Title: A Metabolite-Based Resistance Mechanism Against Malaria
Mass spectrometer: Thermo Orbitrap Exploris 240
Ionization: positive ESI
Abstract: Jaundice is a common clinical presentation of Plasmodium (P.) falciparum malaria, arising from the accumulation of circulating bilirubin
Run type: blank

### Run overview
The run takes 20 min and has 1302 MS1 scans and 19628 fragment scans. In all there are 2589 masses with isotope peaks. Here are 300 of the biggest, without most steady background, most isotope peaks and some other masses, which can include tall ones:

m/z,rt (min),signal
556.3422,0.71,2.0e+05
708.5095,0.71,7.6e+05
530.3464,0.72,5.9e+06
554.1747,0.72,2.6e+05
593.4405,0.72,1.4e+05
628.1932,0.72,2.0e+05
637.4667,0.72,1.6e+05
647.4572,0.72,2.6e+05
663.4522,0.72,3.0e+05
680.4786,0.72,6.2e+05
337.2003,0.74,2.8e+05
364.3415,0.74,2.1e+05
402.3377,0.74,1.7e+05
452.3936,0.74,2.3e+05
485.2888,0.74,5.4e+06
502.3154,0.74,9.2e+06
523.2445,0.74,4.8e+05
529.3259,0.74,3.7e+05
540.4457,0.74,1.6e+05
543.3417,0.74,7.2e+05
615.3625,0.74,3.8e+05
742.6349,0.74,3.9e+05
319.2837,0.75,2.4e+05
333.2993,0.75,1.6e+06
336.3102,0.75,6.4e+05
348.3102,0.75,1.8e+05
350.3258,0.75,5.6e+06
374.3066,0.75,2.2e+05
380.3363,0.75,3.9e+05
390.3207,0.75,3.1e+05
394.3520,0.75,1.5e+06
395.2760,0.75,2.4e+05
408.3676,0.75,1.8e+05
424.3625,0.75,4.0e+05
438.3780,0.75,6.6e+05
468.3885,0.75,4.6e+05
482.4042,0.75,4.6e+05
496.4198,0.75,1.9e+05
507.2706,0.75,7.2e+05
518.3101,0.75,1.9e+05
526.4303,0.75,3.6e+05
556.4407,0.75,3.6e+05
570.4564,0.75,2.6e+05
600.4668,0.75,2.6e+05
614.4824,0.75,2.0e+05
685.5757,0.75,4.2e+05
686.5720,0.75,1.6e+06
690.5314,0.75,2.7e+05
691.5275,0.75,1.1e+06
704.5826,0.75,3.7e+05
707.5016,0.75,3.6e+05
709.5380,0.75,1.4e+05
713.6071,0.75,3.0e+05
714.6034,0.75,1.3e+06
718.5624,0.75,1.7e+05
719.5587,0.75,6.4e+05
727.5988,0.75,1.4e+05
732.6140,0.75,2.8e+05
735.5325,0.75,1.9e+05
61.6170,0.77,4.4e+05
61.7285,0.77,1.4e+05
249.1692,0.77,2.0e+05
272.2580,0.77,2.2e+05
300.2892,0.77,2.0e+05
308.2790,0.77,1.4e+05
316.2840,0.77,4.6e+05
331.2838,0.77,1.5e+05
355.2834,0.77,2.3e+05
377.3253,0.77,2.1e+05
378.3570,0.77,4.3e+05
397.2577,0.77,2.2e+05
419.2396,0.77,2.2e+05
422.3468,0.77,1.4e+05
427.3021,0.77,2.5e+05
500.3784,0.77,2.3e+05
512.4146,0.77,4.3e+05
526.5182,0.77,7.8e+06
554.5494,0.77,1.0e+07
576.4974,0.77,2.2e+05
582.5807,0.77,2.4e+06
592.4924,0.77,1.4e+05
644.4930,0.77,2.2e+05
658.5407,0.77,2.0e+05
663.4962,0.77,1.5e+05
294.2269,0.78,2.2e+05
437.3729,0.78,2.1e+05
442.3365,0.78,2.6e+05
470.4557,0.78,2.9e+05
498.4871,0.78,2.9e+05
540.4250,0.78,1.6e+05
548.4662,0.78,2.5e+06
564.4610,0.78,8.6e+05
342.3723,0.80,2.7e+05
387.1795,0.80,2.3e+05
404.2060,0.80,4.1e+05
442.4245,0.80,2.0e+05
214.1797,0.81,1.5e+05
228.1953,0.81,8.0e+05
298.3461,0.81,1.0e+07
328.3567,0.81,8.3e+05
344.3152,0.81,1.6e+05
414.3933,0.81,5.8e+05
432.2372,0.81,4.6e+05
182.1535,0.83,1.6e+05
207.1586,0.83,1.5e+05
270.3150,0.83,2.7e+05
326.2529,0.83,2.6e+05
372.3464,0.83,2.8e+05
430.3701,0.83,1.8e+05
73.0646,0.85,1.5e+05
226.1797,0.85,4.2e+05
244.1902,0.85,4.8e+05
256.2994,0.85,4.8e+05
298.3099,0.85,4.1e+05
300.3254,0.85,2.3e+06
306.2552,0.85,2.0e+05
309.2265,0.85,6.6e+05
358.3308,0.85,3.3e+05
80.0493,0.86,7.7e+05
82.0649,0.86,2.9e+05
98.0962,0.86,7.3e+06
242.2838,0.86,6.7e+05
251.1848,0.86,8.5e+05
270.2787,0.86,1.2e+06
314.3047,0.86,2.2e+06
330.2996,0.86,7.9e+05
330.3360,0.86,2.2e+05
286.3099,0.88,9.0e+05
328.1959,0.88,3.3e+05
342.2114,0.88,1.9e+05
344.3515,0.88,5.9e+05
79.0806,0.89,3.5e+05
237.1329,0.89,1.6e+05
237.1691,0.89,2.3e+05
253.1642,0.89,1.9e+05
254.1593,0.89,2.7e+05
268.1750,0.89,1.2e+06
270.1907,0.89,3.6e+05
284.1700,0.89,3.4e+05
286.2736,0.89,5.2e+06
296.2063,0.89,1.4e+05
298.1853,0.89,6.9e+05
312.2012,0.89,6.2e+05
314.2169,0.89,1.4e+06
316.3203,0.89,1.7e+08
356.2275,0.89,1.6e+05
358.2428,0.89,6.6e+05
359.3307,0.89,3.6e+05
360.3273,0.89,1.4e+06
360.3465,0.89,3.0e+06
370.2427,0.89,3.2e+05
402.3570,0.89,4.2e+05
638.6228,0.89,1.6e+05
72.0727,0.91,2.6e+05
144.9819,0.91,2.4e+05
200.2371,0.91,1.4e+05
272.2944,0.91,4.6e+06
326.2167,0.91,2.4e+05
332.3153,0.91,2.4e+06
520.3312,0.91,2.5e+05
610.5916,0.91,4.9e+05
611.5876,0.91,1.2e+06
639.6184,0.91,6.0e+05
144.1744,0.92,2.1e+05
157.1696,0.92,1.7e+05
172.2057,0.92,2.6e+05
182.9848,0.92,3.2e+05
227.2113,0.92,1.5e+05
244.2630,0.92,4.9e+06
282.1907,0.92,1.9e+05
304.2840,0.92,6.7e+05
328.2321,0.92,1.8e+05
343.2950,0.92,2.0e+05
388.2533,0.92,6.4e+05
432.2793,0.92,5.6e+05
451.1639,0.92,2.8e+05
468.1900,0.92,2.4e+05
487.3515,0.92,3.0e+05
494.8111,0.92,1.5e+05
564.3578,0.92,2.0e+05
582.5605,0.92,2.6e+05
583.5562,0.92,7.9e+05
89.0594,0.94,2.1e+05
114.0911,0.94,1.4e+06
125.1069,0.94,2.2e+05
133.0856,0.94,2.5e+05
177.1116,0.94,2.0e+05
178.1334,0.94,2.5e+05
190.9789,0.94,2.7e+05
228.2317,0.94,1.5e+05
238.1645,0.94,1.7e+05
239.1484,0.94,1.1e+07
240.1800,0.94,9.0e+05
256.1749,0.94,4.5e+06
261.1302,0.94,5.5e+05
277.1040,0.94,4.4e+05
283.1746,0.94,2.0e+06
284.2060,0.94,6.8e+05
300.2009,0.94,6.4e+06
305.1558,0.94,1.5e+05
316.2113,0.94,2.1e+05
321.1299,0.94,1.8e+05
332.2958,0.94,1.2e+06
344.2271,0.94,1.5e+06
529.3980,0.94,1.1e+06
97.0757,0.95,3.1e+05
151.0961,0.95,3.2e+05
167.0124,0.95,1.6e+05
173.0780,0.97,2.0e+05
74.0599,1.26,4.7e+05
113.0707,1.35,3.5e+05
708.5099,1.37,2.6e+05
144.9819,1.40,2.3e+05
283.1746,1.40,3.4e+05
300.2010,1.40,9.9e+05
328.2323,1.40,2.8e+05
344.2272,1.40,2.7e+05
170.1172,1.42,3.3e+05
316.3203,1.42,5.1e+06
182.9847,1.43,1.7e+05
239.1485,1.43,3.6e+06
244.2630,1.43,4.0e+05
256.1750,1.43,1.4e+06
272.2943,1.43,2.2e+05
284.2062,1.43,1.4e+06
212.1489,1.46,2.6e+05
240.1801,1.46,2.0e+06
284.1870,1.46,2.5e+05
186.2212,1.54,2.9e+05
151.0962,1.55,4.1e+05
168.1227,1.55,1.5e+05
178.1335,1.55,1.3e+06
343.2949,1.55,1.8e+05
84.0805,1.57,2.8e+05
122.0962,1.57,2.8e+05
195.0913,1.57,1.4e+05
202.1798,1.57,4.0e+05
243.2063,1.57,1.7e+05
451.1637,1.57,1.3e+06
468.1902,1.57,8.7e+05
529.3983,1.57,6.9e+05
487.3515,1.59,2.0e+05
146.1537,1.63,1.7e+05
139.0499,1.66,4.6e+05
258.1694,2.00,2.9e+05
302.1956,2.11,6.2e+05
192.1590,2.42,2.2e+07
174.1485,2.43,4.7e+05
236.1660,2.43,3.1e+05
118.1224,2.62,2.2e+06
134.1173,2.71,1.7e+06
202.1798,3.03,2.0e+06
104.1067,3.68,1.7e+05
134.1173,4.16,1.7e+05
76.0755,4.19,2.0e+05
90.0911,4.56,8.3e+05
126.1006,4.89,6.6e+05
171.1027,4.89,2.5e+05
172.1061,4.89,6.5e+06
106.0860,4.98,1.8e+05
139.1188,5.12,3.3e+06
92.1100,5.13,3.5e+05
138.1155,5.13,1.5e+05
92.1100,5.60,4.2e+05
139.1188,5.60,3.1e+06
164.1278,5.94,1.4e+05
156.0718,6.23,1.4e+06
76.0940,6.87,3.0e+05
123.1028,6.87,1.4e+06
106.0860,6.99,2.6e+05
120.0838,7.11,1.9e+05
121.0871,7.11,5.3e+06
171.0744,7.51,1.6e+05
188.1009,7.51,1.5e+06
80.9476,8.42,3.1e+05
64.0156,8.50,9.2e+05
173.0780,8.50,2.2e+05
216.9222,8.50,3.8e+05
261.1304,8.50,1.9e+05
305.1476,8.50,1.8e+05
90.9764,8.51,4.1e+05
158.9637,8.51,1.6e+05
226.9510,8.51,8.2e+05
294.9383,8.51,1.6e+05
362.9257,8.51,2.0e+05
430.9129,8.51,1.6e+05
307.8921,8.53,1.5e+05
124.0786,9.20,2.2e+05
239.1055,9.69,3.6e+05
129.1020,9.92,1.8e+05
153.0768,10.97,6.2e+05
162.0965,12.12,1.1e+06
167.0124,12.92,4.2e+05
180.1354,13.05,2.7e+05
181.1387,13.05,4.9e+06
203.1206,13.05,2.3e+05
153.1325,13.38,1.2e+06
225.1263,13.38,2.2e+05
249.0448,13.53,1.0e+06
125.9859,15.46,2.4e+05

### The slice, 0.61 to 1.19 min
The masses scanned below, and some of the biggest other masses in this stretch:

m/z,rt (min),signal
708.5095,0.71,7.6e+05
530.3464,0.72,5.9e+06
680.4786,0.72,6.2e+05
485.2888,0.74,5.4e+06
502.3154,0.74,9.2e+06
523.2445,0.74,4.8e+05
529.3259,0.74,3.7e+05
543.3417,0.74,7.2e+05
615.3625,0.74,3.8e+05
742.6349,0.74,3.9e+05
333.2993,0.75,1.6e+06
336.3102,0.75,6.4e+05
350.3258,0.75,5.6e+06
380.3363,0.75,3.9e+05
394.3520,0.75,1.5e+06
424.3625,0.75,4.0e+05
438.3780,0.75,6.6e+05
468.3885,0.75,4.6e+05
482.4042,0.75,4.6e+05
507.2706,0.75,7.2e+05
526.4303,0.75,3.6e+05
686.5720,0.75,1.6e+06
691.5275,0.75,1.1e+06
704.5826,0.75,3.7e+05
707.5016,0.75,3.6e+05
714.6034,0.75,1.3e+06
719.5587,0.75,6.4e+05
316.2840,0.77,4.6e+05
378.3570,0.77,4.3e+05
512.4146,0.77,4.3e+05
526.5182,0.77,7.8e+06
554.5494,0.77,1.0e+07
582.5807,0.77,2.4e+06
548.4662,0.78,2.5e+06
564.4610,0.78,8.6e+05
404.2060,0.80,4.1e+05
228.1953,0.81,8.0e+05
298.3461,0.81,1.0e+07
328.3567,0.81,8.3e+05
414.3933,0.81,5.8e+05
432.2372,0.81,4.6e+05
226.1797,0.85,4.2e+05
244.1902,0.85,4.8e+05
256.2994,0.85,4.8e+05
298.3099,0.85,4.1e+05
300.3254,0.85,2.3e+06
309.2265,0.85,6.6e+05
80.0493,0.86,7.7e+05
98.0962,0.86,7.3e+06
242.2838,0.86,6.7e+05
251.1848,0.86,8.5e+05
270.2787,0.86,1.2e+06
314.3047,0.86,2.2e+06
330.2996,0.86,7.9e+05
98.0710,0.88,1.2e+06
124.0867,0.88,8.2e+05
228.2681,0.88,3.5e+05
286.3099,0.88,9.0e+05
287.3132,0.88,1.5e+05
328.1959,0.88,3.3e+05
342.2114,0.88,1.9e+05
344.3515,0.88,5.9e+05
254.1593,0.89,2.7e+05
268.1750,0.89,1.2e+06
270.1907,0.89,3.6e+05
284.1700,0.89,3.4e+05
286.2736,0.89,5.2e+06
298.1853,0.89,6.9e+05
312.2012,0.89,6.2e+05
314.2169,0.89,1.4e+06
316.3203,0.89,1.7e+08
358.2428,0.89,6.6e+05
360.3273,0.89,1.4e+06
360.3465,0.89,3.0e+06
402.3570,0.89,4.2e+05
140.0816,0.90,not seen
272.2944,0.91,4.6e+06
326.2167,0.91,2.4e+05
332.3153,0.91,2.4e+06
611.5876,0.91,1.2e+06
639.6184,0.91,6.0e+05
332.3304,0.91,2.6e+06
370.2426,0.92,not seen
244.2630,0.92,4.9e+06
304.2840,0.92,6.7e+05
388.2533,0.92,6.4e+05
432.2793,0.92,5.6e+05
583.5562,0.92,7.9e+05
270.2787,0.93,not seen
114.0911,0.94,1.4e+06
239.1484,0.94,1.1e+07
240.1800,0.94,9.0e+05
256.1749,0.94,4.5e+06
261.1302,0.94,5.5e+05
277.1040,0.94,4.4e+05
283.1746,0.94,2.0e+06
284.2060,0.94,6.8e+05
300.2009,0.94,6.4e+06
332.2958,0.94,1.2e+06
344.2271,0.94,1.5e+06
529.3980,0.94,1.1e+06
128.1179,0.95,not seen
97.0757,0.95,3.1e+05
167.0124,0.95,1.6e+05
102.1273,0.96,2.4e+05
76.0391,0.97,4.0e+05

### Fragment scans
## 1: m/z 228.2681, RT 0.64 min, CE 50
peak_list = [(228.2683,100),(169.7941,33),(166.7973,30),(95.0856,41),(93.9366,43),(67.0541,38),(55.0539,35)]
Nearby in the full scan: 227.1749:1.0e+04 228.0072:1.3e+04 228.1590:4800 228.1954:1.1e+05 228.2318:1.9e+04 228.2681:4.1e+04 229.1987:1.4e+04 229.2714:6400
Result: Tentative composition C15H34N+. The spectrum may be mixed.

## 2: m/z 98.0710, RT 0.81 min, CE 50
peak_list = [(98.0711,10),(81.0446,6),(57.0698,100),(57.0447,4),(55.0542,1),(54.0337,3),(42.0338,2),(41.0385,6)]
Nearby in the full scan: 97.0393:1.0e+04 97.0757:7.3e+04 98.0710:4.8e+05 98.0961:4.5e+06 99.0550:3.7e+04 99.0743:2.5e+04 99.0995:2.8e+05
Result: Ion formula C4H8N3+; adduct and structure open. A better scan would help confirm this. Some main peaks are unassigned, so the spectrum may be mixed. The spectrum may be mixed.

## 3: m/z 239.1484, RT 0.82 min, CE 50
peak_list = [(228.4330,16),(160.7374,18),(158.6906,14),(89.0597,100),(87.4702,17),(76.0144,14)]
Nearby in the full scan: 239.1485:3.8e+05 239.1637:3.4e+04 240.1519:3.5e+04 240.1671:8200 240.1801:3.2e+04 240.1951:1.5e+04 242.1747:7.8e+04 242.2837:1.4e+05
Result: Likely formula C10H22O6 ([M+H]+, ion C10H23O6+). A better scan would help confirm this.
Possible structures for C10H22O6 [M+H]+ (probability): pentaethylene glycol, OCCOCCOCCOCCOCCO: 0.47 | not listed: 0.53
Assigned peaks: m/z 89.0597 C4H9O2+ (loss of C6H14O4)

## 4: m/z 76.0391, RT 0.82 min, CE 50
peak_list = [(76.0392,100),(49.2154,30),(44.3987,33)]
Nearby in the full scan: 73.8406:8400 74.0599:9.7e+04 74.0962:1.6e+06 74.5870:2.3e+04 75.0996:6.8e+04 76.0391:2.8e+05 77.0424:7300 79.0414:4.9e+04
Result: Tentative composition C2H6NO2+. A better scan would help confirm this.

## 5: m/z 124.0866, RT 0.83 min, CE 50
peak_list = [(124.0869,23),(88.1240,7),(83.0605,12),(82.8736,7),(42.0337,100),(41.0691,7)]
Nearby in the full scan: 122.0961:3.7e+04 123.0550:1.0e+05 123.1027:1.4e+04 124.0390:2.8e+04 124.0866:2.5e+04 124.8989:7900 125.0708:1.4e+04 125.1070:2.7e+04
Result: Likely formula C6H9N3 ([M+H]+, ion C6H10N3+). Class: Organonitrogen compounds.
Possible structures for C6H9N3 [M+H]+ (probability): 3,3'-Iminobispropanenitrile, N#CCCNCCC#N: 0.49 | 2,5-dimethylpyrimidin-4-amine, Cc1ncc(C)c(N)n1: 0.08 | not listed: 0.43
Assigned peaks: m/z 124.0869 C6H10N3+ (precursor) | m/z 83.0605 C4H7N2+ (loss of C2H3N) | m/z 42.0337 C2H4N+ (loss of C4H6N2)

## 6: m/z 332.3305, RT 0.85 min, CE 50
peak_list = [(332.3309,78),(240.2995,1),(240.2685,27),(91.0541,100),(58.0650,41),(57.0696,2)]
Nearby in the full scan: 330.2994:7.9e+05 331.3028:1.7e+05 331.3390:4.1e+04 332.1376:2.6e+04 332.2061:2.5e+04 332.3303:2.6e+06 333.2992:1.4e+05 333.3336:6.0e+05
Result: Ion formula C23H42N+; adduct and structure open.
Assigned peaks: m/z 332.3309 C23H42N+ (precursor) | m/z 240.2685 C16H34N+ (loss of C7H8) | m/z 91.0541 C7H7+ | m/z 58.0650 C3H8N+

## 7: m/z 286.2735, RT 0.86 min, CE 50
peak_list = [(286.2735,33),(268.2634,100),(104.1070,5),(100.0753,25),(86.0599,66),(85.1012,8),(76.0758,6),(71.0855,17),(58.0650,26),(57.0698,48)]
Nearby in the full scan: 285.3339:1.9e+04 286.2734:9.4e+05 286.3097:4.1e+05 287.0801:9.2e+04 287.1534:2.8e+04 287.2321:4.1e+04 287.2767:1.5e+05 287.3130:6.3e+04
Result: Likely formula C17H35NO2 ([M+H]+, ion C17H36NO2+).
Assigned peaks: m/z 286.2735 C17H36NO2+ (precursor) | m/z 268.2634 C17H34NO+ (loss of H2O) | m/z 104.1070 C5H14NO+ (loss of C12H22O) | m/z 100.0753 C5H10NO+ (loss of C12H26O) | m/z 86.0599 C4H8NO+ | m/z 85.1012 C6H13+ | m/z 76.0758 C3H10NO+ | m/z 71.0855 C5H11+ | m/z 58.0650 C3H8N+ | m/z 57.0698 C4H9+

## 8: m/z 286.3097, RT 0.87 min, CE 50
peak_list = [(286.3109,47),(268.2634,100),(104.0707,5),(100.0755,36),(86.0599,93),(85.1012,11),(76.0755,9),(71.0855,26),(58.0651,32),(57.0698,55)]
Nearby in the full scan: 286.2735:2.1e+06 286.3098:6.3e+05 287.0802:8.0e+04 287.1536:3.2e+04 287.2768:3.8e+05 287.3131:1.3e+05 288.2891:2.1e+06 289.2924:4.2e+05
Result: Formula: undetermined. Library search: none. The spectrum may be mixed.

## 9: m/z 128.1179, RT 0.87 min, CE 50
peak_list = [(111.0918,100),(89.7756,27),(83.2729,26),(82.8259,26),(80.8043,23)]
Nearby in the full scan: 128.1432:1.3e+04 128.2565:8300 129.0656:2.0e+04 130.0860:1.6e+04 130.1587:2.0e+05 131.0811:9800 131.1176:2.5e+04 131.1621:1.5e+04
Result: Ion formula C6H14N3+; adduct and structure open. A better scan would help confirm this. Some main peaks are unassigned, so the spectrum may be mixed.

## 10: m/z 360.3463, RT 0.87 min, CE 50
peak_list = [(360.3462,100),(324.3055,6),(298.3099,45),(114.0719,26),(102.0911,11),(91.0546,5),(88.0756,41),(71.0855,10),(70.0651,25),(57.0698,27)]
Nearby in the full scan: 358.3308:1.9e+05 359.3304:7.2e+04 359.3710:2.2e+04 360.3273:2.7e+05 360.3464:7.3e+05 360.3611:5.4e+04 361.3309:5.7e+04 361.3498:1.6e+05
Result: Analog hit: 2,2'-(Tetradecylimino)diethanol | CCCCCCCCCCCCCCN(CCO)CCO | [M+H]+ | delta +58.0419 | +C3H6O. So [M+H]+ of C21H45NO3. Treat the relationship as a lead only.
Assigned peaks: m/z 360.3462 C21H46NO3+ (precursor) | m/z 298.3099 C19H40NO+ (loss of C2H6O2) | m/z 102.0911 C5H12NO+ | m/z 88.0756 C4H10NO+ | m/z 71.0855 C5H11+ | m/z 70.0651 C4H8N+ | m/z 57.0698 C4H9+

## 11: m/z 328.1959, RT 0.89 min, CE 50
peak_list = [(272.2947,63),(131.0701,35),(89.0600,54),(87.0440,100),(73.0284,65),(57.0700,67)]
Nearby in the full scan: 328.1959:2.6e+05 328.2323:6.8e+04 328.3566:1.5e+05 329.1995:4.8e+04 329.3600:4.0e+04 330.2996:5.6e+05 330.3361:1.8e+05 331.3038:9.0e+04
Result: Tentative composition C13H30NO8+. Possibly formed in the source.
Assigned peaks: m/z 131.0701 C6H11O3+ | m/z 89.0600 C4H9O2+ | m/z 87.0440 C4H7O2+ | m/z 73.0284 C3H5O2+ | m/z 57.0700 C4H9+

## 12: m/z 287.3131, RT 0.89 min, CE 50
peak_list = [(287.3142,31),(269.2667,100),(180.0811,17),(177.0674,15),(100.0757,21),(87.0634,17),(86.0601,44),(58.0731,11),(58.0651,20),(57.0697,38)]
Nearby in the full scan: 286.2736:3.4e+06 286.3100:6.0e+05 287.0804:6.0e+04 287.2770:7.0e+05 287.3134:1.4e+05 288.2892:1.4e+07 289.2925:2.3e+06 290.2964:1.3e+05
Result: Formula: undetermined. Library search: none. The spectrum may be mixed.

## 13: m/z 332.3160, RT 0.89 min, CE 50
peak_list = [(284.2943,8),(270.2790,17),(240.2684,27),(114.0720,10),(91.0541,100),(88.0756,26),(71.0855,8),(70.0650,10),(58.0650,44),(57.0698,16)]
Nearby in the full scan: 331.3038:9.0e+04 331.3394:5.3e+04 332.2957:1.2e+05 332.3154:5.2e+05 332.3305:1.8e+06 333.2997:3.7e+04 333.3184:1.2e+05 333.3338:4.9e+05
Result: Tentative composition C19H42NO3+. The spectrum may be mixed.
Assigned peaks: m/z 284.2943 C18H38NO+ (loss of CH4O2) | m/z 270.2790 C17H36NO+ (loss of C2H6O2) | m/z 240.2684 C16H34N+ (loss of C3H8O3) | m/z 91.0541 C7H7+ | m/z 88.0756 C4H10NO+ | m/z 71.0855 C5H11+ | m/z 70.0650 C4H8N+ | m/z 58.0650 C3H8N+ | m/z 57.0698 C4H9+

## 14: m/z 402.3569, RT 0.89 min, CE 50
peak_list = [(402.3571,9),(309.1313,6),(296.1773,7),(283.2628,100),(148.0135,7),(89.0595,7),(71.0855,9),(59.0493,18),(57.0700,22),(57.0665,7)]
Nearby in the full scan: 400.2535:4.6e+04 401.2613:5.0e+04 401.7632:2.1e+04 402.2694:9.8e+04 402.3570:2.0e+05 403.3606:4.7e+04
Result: Tentative composition C23H48NO4+.
Assigned peaks: m/z 402.3571 C23H48NO4+ (precursor) | m/z 283.2628 C18H35O2+ (loss of C5H13NO2) | m/z 71.0855 C5H11+ | m/z 59.0493 C3H7O+ | m/z 57.0700 C4H9+

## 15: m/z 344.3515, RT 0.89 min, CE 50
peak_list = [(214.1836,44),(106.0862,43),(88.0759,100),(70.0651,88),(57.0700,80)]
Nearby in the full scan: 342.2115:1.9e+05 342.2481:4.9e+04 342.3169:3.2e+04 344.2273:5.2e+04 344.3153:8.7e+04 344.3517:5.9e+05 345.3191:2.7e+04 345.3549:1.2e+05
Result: Ion formula C21H46NO2+; adduct and structure open.
Assigned peaks: m/z 57.0700 C4H9+

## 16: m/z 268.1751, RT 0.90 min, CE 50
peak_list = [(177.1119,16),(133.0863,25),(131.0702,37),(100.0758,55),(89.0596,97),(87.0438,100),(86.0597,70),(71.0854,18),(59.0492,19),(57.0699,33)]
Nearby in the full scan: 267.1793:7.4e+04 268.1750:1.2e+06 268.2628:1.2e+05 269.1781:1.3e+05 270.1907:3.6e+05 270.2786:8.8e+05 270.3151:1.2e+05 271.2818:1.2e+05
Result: Ion formula C11H26NO6+; adduct and structure open.
Assigned peaks: m/z 177.1119 C8H17O4+ (loss of C3H9NO2) | m/z 133.0863 C6H13O3+ (loss of C5H13NO3) | m/z 131.0702 C6H11O3+ | m/z 89.0596 C4H9O2+ (loss of C7H17NO4) | m/z 87.0438 C4H7O2+ | m/z 71.0854 C5H11+ (loss of C6H15NO6) | m/z 59.0492 C3H7O+ | m/z 57.0699 C4H9+

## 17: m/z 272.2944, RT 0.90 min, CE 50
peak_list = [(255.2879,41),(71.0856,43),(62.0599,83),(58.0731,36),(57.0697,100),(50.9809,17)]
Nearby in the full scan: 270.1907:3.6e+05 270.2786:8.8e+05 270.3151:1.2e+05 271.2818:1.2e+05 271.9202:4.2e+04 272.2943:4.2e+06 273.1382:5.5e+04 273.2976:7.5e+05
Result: Likely formula C17H37NO ([M+H]+, ion C17H38NO+).
Assigned peaks: m/z 71.0856 C5H11+ | m/z 62.0599 C2H8NO+ | m/z 57.0697 C4H9+

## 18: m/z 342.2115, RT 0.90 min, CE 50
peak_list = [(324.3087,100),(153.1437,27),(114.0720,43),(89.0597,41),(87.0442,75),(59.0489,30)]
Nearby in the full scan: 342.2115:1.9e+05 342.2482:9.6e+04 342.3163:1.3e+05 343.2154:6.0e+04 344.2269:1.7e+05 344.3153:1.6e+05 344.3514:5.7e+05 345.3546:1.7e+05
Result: Ion formula C14H32NO8+; adduct and structure open. A better scan would help confirm this. Some main peaks are unassigned, so the spectrum may be mixed. The spectrum may be mixed.

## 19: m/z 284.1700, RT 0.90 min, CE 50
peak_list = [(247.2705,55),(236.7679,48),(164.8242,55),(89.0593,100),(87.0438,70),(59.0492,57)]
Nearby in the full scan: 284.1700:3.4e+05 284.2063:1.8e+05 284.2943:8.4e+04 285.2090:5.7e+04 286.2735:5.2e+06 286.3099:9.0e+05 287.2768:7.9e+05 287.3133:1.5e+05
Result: Likely formula C11H22O7 ([M+NH4]+, ion C11H26NO7+). A better scan would help confirm this.
Possible structures for C11H22O7 [M+NH4]+ (probability): O=COCCOCCOCCOCCOCCO (in silico): 0.17 | not listed: 0.83
Assigned peaks: m/z 89.0593 C4H9O2+ (loss of C7H17NO5) | m/z 87.0438 C4H7O2+ | m/z 59.0492 C3H7O+

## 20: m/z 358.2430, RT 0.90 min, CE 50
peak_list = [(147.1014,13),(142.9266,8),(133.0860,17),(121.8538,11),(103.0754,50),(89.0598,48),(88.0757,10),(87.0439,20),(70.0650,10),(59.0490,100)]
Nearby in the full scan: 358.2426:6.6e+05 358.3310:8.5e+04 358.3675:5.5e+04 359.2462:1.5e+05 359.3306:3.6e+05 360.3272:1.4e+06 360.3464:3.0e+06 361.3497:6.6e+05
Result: Likely COCCOCCOCCOCCOCCOCCOCCO (C15H32O8, [M+NH4]+).
Possible structures for C15H32O8 [M+NH4]+ (probability): COCCOCCOCCOCCOCCOCCOCCO: 0.76 | not listed: 0.24
Assigned peaks: m/z 147.1014 C7H15O3+ (*CCOCCOCCOC) | m/z 133.0860 C6H13O3+ | m/z 103.0754 C5H11O2+ (*CCOCCOC) | m/z 89.0598 C4H9O2+ | m/z 87.0439 C4H7O2+ | m/z 59.0490 C3H7O+

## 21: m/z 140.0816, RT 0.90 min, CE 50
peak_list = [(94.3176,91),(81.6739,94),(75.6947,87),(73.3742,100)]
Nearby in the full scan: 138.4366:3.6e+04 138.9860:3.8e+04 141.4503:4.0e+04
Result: Tentative composition C6H10N3O+. This ion alone may not settle the call. Some main peaks are unassigned, so the spectrum may be mixed.

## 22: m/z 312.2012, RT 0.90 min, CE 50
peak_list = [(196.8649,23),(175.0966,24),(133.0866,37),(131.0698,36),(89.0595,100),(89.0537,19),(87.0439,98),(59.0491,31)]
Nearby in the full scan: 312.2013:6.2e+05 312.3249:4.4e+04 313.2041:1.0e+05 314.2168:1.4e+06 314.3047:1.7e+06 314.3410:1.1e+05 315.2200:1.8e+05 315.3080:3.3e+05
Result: Likely formula C13H26O7 ([M+NH4]+, ion C13H30NO7+).
Possible structures for C13H26O7 [M+NH4]+ (probability): COCCOCCOCCOCCOCCC(=O)OC: 0.29 | OCCOCCOCCOCCOCCOCC1CO1: 0.04 | COCCOCCOCCOCCOCCOCC=O: 0.04 | not listed: 0.63
Assigned peaks: m/z 133.0866 C6H13O3+ (loss of C7H17NO4) | m/z 131.0698 C6H11O3+ | m/z 89.0595 C4H9O2+ | m/z 87.0439 C4H7O2+ | m/z 59.0491 C3H7O+

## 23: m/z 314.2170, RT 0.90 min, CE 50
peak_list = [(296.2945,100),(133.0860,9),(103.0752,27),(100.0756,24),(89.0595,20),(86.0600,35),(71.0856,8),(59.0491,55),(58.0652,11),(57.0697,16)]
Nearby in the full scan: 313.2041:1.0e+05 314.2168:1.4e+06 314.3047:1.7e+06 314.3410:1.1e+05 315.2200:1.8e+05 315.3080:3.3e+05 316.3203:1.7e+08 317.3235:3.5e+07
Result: Ion formula C13H32NO7+; adduct and structure open. A better scan would help confirm this. The spectrum may be mixed.
Assigned peaks: m/z 133.0860 C6H13O3+ | m/z 103.0752 C5H11O2+ | m/z 89.0595 C4H9O2+ | m/z 71.0856 C5H11+ | m/z 59.0491 C3H7O+ | m/z 57.0697 C4H9+

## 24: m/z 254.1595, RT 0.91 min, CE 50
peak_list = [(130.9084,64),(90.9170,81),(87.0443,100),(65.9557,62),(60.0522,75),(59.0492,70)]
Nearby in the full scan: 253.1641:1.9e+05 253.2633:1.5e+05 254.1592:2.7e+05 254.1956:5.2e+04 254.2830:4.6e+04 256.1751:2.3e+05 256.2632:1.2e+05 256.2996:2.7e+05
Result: Tentative composition C10H24NO6+. A better scan would help confirm this. Some main peaks are unassigned, so the spectrum may be mixed.

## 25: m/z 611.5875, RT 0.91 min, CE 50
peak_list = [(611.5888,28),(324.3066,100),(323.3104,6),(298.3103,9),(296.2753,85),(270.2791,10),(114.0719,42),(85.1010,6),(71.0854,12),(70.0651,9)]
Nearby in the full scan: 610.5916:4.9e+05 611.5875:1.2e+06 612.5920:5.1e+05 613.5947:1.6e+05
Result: Formula: undetermined. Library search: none.

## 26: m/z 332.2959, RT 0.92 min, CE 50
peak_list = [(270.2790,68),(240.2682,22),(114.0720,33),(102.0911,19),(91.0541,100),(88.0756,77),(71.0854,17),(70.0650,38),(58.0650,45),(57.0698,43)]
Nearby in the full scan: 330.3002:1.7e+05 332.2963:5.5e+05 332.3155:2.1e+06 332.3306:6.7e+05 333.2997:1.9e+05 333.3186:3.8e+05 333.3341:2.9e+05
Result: Formula: undetermined. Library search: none. The spectrum may be mixed.

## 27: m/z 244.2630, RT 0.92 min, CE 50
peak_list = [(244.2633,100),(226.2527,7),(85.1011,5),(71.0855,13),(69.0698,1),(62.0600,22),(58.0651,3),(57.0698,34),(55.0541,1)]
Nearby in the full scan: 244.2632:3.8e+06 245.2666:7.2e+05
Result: Likely formula C15H33NO ([M+H]+, ion C15H34NO+).
Possible structures for C15H33NO [M+H]+ (probability): 2-(tridecan-2-ylamino)ethanol, CCCCCCCCCCCC(C)NCCO: 0.16 | not listed: 0.84
Assigned peaks: m/z 244.2633 C15H34NO+ (precursor) | m/z 226.2527 C15H32N+ (loss of H2O) | m/z 85.1011 C6H13+ (loss of C9H21NO) | m/z 71.0855 C5H11+ (loss of C10H23NO) | m/z 62.0600 C2H8NO+ (loss of C13H26) | m/z 58.0651 C3H8N+ (loss of C12H26O) | m/z 57.0698 C4H9+ (loss of C11H25NO)

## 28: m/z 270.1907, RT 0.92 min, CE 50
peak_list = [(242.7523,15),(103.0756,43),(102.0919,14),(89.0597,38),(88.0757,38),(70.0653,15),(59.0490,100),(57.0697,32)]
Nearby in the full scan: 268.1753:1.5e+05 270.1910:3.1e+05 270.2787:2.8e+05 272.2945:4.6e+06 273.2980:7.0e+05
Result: Ion formula C11H28NO6+; adduct and structure open.
Assigned peaks: m/z 103.0756 C5H11O2+ | m/z 89.0597 C4H9O2+ | m/z 59.0490 C3H7O+ | m/z 57.0697 C4H9+

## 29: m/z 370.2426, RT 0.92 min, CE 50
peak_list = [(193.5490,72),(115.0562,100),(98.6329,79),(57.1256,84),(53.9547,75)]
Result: Ion formula C16H36NO8+; adduct and structure open. A better scan would help confirm this. Some main peaks are unassigned, so the spectrum may be mixed.

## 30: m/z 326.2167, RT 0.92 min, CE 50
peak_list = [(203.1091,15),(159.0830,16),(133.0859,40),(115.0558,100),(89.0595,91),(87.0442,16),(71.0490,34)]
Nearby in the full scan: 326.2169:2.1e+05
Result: Tentative composition C14H32NO7+. This ion alone may not settle the call.
Assigned peaks: m/z 133.0859 C6H13O3+ (loss of C8H19NO4) | m/z 89.0595 C4H9O2+ | m/z 87.0442 C4H7O2+ | m/z 71.0490 C4H7O+

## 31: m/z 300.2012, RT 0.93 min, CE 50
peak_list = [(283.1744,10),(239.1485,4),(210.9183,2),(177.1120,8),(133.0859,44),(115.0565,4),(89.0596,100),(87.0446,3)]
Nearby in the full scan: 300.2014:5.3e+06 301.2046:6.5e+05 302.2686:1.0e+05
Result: C12H26O7, seen as [M+NH4]+; assigned to Hexaethylene glycol, OCCOCCOCCOCCOCCOCCO.
Possible structures for C12H26O7 [M+NH4]+ (probability): Hexaethylene glycol, OCCOCCOCCOCCOCCOCCO: 0.94 | not listed: 0.06
Assigned peaks: m/z 283.1744 C12H27O7+ (loss of NH3) | m/z 133.0859 C6H13O3+ (*CCOCCOCCO) | m/z 89.0596 C4H9O2+ (*CCOCCO)

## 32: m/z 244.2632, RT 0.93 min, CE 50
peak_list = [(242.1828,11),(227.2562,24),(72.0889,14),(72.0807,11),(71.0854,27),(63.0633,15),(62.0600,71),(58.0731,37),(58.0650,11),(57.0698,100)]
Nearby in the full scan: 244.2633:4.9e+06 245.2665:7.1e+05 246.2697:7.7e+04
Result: Likely formula C15H33NO ([M+H]+, ion C15H34NO+).
Possible structures for C15H33NO [M+H]+ (probability): 2-(tridecan-2-ylamino)ethanol, CCCCCCCCCCCC(C)NCCO: 0.31 | not listed: 0.69
Assigned peaks: m/z 72.0807 C4H10N+ (loss of C11H24O) | m/z 71.0854 C5H11+ (loss of C10H23NO) | m/z 62.0600 C2H8NO+ (loss of C13H26) | m/z 58.0650 C3H8N+ (loss of C12H26O) | m/z 57.0698 C4H9+ (loss of C11H25NO)

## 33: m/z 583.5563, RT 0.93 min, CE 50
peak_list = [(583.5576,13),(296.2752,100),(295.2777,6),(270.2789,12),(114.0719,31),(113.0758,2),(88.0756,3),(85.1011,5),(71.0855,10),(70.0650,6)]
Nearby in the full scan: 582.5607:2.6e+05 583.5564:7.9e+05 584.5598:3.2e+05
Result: Formula: undetermined. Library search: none.

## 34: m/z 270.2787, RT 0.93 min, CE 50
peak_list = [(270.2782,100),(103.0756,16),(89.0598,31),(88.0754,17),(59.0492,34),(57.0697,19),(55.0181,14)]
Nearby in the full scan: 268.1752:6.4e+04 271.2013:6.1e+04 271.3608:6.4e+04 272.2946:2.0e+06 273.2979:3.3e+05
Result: Ion formula C17H36NO+; adduct and structure open.
Possible structures for C17H35NO [M+H]+ (probability): Capsi-amide, CC(=O)NCCCCCCCCCCCCC(C)C: 0.09 | Heptadecanamide, CCCCCCCCCCCCCCCCC(N)=O: 0.07 | N-Methyl hexadecanamide, CCCCCCCCCCCCCCCC(=O)NC: 0.04 | not listed: 0.80
Assigned peaks: m/z 270.2782 C17H36NO+ (precursor) | m/z 88.0754 C4H10NO+ (loss of C13H26) | m/z 59.0492 C3H7O+ | m/z 57.0697 C4H9+ | m/z 55.0181 C3H3O+

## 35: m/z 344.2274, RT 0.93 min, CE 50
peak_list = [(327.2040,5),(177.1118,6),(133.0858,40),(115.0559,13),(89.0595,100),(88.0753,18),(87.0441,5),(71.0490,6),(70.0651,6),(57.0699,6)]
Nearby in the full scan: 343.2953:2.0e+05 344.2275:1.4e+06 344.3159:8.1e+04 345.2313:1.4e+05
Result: C14H30O8, seen as [M+NH4]+; assigned to heptaethylene glycol, OCCOCCOCCOCCOCCOCCOCCO.
Possible structures for C14H30O8 [M+NH4]+ (probability): heptaethylene glycol, OCCOCCOCCOCCOCCOCCOCCO: 0.91 | not listed: 0.09
Assigned peaks: m/z 177.1118 C8H17O4+ (*CCOCCOCCOCCO) | m/z 133.0858 C6H13O3+ (*CCOCCOCCO) | m/z 89.0595 C4H9O2+ (*CCOCCO) | m/z 87.0441 C4H7O2+ | m/z 71.0490 C4H7O+ | m/z 57.0699 C4H9+

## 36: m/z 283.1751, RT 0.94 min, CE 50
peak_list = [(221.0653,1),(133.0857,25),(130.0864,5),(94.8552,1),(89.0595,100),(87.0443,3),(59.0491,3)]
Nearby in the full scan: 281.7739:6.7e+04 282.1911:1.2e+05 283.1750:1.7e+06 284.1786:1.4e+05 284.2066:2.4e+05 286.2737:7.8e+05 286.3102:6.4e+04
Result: Appears at about the same time as scan 31, and the two masses fit one molecule, C12H26O7, as [M+NH4]+ there and [M+H]+ here. Likely Hexaethylene glycol, OCCOCCOCCOCCOCCOCCO (C12H26O7, [M+H]+).
Possible structures for C12H26O7 [M+H]+ (probability): Hexaethylene glycol, OCCOCCOCCOCCOCCOCCO: 0.82 | not listed: 0.18
Assigned peaks: m/z 133.0857 C6H13O3+ (*CCOCCOCCO) | m/z 89.0595 C4H9O2+ (*CCOCCO)

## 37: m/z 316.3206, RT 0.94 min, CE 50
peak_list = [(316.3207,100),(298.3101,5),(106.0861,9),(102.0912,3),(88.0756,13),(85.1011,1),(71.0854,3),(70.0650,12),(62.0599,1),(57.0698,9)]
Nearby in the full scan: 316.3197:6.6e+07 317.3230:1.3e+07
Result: Ion formula C19H42NO2+; adduct and structure open.
Assigned peaks: m/z 316.3207 C19H42NO2+ (precursor) | m/z 298.3101 C19H40NO+ (loss of H2O) | m/z 85.1011 C6H13+ | m/z 71.0854 C5H11+ | m/z 57.0698 C4H9+

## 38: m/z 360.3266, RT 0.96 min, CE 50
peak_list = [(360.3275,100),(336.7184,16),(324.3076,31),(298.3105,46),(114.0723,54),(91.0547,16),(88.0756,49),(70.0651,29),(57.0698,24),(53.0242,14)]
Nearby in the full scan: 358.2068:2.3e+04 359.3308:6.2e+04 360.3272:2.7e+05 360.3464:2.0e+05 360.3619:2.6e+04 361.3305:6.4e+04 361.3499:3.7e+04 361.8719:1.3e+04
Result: Formula: undetermined. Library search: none.

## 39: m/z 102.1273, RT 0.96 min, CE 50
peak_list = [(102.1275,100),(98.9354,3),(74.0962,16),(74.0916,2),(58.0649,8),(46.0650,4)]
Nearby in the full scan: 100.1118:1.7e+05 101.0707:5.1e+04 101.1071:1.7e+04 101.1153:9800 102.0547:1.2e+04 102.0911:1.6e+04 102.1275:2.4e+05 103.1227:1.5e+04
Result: [M+H]+ of C6H15N; a weak lead is Triethylamine, CCN(CC)CC or something close to it. Class: Organonitrogen compounds.
Possible structures for C6H15N [M+H]+ (probability): Triethylamine, CCN(CC)CC: 0.47 | not listed: 0.53
Assigned peaks: m/z 102.1275 C6H16N+ (precursor) | m/z 74.0962 C4H12N+ (loss of C2H4) | m/z 58.0649 C3H8N+ (loss of C3H8) | m/z 46.0650 C2H8N+ (loss of C4H8)

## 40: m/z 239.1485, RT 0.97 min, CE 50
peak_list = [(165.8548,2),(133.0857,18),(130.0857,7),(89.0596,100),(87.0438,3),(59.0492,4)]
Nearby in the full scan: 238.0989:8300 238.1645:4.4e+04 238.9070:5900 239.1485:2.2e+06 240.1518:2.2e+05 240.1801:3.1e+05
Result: Ion formula C10H23O6+; adduct and structure open.
Assigned peaks: m/z 133.0857 C6H13O3+ (loss of C4H10O3) | m/z 89.0596 C4H9O2+ (loss of C6H14O4) | m/z 59.0492 C3H7O+ (loss of C7H16O5)

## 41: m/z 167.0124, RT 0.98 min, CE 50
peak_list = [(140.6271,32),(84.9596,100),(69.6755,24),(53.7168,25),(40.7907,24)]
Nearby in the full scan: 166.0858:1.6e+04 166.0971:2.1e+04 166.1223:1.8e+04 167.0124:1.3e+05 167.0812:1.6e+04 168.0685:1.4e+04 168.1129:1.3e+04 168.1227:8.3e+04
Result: Likely calcium adduct ion: CaC5H7N2O2+. A better scan would help confirm this.

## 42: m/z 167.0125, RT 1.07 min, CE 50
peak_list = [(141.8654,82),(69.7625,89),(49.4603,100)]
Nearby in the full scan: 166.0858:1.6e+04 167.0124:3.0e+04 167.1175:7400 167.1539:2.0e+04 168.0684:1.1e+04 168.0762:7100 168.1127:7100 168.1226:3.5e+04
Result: Likely calcium adduct ion: CaC5H7N2O2+. A better scan would help confirm this. The spectrum may be mixed.

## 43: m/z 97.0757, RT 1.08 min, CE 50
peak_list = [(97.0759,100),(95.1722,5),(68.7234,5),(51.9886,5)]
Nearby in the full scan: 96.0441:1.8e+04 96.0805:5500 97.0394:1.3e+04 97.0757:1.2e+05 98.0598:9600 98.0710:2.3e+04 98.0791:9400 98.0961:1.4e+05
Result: Ion formula C5H9N2+; adduct and structure open. A better scan would help confirm this.

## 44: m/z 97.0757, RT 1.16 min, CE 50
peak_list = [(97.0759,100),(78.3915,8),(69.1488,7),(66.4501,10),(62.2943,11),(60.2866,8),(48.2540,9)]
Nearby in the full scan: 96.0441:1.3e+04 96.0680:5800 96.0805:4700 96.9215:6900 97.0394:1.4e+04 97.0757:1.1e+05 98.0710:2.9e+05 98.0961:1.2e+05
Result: Ion formula C5H9N2+; adduct and structure open. A better scan would help confirm this.

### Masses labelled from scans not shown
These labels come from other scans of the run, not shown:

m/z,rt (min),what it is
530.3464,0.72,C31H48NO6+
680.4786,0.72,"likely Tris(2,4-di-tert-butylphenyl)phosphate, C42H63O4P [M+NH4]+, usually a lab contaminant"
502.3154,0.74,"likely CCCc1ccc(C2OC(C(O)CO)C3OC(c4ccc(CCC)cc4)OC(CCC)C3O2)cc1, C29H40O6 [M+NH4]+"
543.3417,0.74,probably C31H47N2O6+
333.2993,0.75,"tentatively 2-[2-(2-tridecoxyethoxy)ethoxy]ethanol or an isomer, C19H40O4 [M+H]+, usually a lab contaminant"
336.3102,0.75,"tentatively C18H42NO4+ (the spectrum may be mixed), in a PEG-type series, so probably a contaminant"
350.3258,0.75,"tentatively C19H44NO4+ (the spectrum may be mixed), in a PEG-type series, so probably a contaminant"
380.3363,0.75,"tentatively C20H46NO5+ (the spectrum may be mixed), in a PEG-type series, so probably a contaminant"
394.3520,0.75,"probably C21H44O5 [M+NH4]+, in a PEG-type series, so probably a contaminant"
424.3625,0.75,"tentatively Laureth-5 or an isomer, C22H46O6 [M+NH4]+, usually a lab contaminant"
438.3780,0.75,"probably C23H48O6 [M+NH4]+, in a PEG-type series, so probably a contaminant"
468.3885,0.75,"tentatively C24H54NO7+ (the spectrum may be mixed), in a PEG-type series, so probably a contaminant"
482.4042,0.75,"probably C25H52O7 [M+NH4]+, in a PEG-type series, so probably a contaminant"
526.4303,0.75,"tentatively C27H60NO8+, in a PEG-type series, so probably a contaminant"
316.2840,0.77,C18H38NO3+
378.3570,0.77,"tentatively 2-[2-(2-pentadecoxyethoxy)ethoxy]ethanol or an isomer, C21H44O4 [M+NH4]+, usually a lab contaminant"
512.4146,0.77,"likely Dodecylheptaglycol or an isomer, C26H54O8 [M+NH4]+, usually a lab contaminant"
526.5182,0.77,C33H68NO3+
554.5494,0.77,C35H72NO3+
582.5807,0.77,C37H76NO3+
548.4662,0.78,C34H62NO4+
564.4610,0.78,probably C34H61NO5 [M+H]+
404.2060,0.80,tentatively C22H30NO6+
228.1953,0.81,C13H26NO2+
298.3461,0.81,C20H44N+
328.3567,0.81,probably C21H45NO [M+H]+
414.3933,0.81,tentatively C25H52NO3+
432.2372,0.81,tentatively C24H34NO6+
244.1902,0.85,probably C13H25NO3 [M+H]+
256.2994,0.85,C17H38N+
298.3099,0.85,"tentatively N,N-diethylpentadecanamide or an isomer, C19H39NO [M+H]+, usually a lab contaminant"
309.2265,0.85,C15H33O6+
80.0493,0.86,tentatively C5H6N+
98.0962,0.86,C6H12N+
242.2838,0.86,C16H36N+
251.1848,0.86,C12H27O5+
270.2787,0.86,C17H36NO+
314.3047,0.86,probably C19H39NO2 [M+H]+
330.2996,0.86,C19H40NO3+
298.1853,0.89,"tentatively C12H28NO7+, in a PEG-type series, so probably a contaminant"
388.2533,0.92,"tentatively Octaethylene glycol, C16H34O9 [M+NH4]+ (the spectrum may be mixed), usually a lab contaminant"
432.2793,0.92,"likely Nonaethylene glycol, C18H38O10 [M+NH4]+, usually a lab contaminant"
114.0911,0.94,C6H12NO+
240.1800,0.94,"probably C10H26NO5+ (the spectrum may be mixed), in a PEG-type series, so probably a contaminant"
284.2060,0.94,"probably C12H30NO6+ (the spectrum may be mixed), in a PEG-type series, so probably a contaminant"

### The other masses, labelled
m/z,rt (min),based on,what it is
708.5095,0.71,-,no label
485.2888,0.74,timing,probably [M+H]+ of the molecule that gives 502.3154 (C29H40O6)
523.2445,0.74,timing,probably [M+K]+ of the molecule that gives 502.3154 (C29H40O6)
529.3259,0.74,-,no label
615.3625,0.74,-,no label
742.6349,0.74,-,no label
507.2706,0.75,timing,probably [M+Na]+ of the molecule that gives 502.3154 (C29H40O6)
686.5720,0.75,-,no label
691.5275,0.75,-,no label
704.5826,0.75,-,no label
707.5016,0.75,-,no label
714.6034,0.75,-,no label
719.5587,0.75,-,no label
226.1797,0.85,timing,probably [M+H-H2O]+ of the molecule that gives 244.1902 (C13H25NO3)
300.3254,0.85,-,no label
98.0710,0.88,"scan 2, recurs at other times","probably C4H8N3+ (the spectrum may be mixed) (perhaps background, or a peak's tail)"
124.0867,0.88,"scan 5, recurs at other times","probably C6H9N3 [M+H]+ (perhaps background, or a peak's tail)"
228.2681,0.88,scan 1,tentatively C15H34N+ (the spectrum may be mixed)
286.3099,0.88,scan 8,no label
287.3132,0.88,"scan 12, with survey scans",probably an isotope peak of 286.3099
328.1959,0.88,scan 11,tentatively C13H30NO8+
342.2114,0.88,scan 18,"probably C14H32NO8+ (the spectrum may be mixed), in a PEG-type series, so probably a contaminant"
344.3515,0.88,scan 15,C21H46NO2+
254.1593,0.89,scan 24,"tentatively C10H24NO6+ (the spectrum may be mixed), in a PEG-type series, so probably a contaminant"
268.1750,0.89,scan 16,C11H26NO6+
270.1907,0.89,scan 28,"C11H28NO6+, in a PEG-type series, so probably a contaminant"
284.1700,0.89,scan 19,probably C11H22O7 [M+NH4]+
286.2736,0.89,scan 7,probably C17H35NO2 [M+H]+
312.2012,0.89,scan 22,probably C13H26O7 [M+NH4]+
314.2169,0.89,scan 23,"probably C13H32NO7+ (the spectrum may be mixed), in a PEG-type series, so probably a contaminant"
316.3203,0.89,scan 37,C19H42NO2+
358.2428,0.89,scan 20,"likely COCCOCCOCCOCCOCCOCCOCCO, C15H32O8 [M+NH4]+, usually a lab contaminant"
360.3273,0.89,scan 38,no label
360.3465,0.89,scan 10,probably C21H45NO3 [M+H]+
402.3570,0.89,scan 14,tentatively C23H48NO4+
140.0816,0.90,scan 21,"tentatively C6H10N3O+ (the spectrum may be mixed) (not in the survey scan, so doubtful)"
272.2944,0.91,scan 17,probably C17H37NO [M+H]+
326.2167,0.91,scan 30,"tentatively C14H32NO7+, in a PEG-type series, so probably a contaminant"
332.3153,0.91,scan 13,tentatively C19H42NO3+ (the spectrum may be mixed)
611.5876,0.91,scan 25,no label
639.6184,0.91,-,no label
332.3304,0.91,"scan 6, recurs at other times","C23H42N+ (perhaps background, or a peak's tail)"
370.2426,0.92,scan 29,"probably C16H36NO8+ (the spectrum may be mixed) (not in the survey scan, so doubtful)"
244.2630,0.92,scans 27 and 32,probably C15H33NO [M+H]+
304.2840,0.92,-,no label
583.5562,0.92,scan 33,no label
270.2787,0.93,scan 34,"C17H36NO+ (not in the survey scan, so doubtful)"
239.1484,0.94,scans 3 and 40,probably C10H22O6 [M+H]+
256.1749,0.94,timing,probably [M+NH4]+ of the molecule that gives 239.1484 (C10H22O6)
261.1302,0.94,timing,probably [M+Na]+ of the molecule that gives 239.1484 (C10H22O6)
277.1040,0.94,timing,probably [M+K]+ of the molecule that gives 239.1484 (C10H22O6)
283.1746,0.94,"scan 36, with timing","probably [M+H]+ of the molecule that gives 300.2009 (Hexaethylene glycol), usually a lab contaminant"
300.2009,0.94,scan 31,"Hexaethylene glycol, C12H26O7 [M+NH4]+, usually a lab contaminant"
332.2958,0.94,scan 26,no label
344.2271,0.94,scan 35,"heptaethylene glycol, C14H30O8 [M+NH4]+, usually a lab contaminant"
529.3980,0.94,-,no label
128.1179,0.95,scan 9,"probably C6H14N3+ (the spectrum may be mixed) (not in the survey scan, so doubtful)"
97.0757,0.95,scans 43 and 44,probably C5H9N2+
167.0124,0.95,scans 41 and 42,probably a calcium adduct ion
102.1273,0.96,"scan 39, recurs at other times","tentatively Triethylamine or an isomer, C6H15N [M+H]+, usually a lab contaminant (perhaps background, or a peak's tail)"
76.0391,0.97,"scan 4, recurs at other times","tentatively C2H6NO2+ (perhaps background, or a peak's tail)"

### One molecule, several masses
- At 0.74 min, 4 masses probably come from one molecule, likely CCCc1ccc(C2OC(C(O)CO)C3OC(c4ccc(CCC)cc4)OC(CCC)C3O2)cc1 (C29H40O6): 502.3154 [M+NH4]+, 485.2888 [M+H]+, 507.2706 [M+Na]+ and 523.2445 [M+K]+.
- At 0.85 min, 2 masses probably come from one molecule, C13H25NO3: 244.1902 [M+H]+ and 226.1797 [M+H-H2O]+.
- At 0.94 min, 2 masses probably come from one molecule, Hexaethylene glycol (C12H26O7), usually a lab contaminant: 300.2009 [M+NH4]+ and 283.1746 [M+H]+.
- At 0.94 min, 4 masses probably come from one molecule, C10H22O6: 239.1484 [M+H]+, 261.1302 [M+Na]+, 256.1749 [M+NH4]+ and 277.1040 [M+K]+.